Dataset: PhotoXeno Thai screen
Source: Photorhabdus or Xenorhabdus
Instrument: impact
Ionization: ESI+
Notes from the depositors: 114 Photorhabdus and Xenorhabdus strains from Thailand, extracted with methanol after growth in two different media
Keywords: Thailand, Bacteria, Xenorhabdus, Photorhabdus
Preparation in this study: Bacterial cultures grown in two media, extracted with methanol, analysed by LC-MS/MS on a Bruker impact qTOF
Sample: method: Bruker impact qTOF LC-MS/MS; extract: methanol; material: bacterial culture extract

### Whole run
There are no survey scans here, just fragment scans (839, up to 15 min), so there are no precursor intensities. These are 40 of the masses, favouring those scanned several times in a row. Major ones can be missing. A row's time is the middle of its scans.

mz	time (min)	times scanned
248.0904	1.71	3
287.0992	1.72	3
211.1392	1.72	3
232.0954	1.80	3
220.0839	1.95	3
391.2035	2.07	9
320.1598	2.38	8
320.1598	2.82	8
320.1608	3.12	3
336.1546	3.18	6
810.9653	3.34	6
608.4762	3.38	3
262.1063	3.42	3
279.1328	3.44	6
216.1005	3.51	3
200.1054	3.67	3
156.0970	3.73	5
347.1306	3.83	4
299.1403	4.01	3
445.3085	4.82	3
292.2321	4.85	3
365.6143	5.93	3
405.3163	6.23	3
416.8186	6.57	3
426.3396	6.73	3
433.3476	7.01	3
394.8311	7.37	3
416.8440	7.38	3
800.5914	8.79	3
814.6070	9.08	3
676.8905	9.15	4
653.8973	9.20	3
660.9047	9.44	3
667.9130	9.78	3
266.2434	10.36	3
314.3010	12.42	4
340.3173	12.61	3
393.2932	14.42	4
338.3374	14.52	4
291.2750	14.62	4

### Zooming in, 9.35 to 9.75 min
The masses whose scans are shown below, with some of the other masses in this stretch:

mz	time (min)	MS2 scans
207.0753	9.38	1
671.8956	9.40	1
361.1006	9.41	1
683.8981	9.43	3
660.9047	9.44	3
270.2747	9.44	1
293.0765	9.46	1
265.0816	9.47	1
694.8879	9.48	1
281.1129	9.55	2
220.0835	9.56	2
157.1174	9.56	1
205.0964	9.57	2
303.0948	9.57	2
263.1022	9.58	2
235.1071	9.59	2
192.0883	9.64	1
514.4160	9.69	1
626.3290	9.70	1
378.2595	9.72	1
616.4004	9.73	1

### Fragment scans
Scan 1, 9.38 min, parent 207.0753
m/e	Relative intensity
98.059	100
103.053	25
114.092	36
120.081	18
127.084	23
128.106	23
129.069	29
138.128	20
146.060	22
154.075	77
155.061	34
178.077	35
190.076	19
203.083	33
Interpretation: Not annotated.

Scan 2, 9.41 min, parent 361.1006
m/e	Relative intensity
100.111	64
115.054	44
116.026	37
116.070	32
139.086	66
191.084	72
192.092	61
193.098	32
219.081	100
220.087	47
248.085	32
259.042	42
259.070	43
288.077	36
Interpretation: Small ions: 116.070 C5H10NO2+, 100.111 C6H14N+.

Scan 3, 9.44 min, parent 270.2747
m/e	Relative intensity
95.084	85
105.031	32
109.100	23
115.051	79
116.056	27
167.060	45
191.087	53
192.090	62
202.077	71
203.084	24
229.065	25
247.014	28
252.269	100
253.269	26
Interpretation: Ion formula probably C17H36NO+. A better scan would help confirm this. Much of the strong signal is not assigned to this ion.

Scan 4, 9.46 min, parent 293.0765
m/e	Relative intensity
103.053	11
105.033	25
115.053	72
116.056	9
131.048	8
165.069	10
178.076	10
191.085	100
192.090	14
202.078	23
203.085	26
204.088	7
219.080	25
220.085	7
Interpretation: C18H13O4+; most likely C18H12O4 as [M+H]+. No structure assigned. A better scan would help confirm this. Confidence 0.78.
Possible structures for C18H12O4 [M+H]+ (probability): 13% O=C1OC(=O)C2C1C1OC2(c2ccccc2)c2ccccc21; 11% Ralfuranone I, O=C(O)C1=C(c2ccccc2)C(=Cc2ccccc2)C(=O)O1; 3% 3,6-diphenylcyclohexane-1,2,4,5-tetrone, O=C1C(=O)C(c2ccccc2)C(=O)C(=O)C1c1ccccc1; 73% other
Annotated peaks: 103.053 = C8H7+; 105.033 = C7H5O+; 115.053 = C9H7+; 131.048 = C9H7O+; 165.069 = C13H9+; 191.085 = C15H11+; 203.085 = C16H11+; 219.080 = C16H11O+

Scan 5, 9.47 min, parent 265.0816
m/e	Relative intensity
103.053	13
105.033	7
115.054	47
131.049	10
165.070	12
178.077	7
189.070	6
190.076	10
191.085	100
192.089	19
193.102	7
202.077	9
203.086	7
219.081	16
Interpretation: C17H13O3+; most likely C17H12O3 as [M+H]+. No structure assigned. Confidence 0.86.
Possible structures (probability): 5% Ralfuranone J, O=C1OC(O)C(c2ccccc2)=C1C(O)c1ccccc1 as [M+H-H2O]+; 4% O=C1OC(=O)C(c2ccccc2)=C1Cc1ccccc1 as [M+H]+; 3% 4,5-diphenylfuran-3-carboxylic acid, O=C(O)c1coc(-c2ccccc2)c1-c1ccccc1 as [M+H]+; 88% other
Annotated peaks: 103.053 = C8H7+; 105.033 = C7H5O+; 115.054 = C9H7+; 131.049 = C9H7O+; 165.070 = C13H9+; 189.070 = C15H9+; 191.085 = C15H11+; 193.102 = C15H13+; 203.086 = C16H11+; 219.081 = C16H11O+

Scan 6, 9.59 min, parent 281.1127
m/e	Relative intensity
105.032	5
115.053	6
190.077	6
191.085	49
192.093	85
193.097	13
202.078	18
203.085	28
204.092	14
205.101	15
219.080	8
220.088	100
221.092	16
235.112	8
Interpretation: [M+H]+ of C18H16O3, probably xenofuranone, COC1=C(c2ccccc2)C(Cc2ccccc2)OC1=O. A better scan would help confirm this. Confidence 0.73.
Possible structures for C18H16O3 [M+H]+ (probability): 73% xenofuranone, COC1=C(c2ccccc2)C(Cc2ccccc2)OC1=O; 3% 2-methoxy-5,5-diphenylpenta-2,4-dienoic acid, COC(=CC=C(c1ccccc1)c1ccccc1)C(=O)O; 24% other
Annotated peaks: 105.032 = C7H5O+; 115.053 = C9H7+; 191.085 = C15H11+; 203.085 = C16H11+; 205.101 = C16H13+; 219.080 = C16H11O+; 235.112 = C17H15O+

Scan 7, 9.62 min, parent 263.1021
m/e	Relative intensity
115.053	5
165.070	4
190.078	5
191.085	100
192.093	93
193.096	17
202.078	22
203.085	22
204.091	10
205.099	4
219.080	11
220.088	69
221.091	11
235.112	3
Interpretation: Elutes with scan 6, and together they fit one molecule, C18H16O3, as [M+H]+ there and [M+H-H2O]+ here. From this scan alone: Ranked ion formulas (unconfirmed): C18H15O2+ 0.21; C16H16NaO2+ 0.10.

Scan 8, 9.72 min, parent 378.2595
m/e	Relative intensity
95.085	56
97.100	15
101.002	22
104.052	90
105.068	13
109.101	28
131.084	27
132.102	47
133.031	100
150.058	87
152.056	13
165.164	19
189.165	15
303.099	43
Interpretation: Ion formula probably C22H36NO4+. A better scan would help confirm this. Much of the strong signal is not assigned to this ion.

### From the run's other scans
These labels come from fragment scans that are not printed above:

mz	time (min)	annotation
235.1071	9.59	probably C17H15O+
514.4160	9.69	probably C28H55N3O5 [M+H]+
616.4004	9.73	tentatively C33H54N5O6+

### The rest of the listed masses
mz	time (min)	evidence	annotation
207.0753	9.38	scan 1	unlabelled
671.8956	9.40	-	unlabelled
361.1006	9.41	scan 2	unlabelled
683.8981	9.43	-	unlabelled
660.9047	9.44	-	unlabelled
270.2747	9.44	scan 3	tentatively C17H36NO+ (the spectrum may be mixed)
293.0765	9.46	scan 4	probably C18H12O4 [M+H]+
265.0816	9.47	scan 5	probably C17H12O3 [M+H]+
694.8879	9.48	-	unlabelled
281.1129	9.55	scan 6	likely xenofuranone, C18H16O3 [M+H]+
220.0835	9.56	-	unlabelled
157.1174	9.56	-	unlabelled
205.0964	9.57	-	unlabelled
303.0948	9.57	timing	probably [M+Na]+ of the molecule that gives 281.1129 (likely xenofuranone)
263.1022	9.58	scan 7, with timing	probably [M+H-H2O]+ of the molecule that gives 281.1129 (likely xenofuranone)
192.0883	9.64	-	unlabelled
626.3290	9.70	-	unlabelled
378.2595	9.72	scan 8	tentatively C22H36NO4+ (the spectrum may be mixed)

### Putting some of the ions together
- At 9.55 min, 3 masses probably come from one molecule, likely xenofuranone (C18H16O3): 281.1129 [M+H]+, 303.0948 [M+Na]+ and 263.1022 [M+H-H2O]+.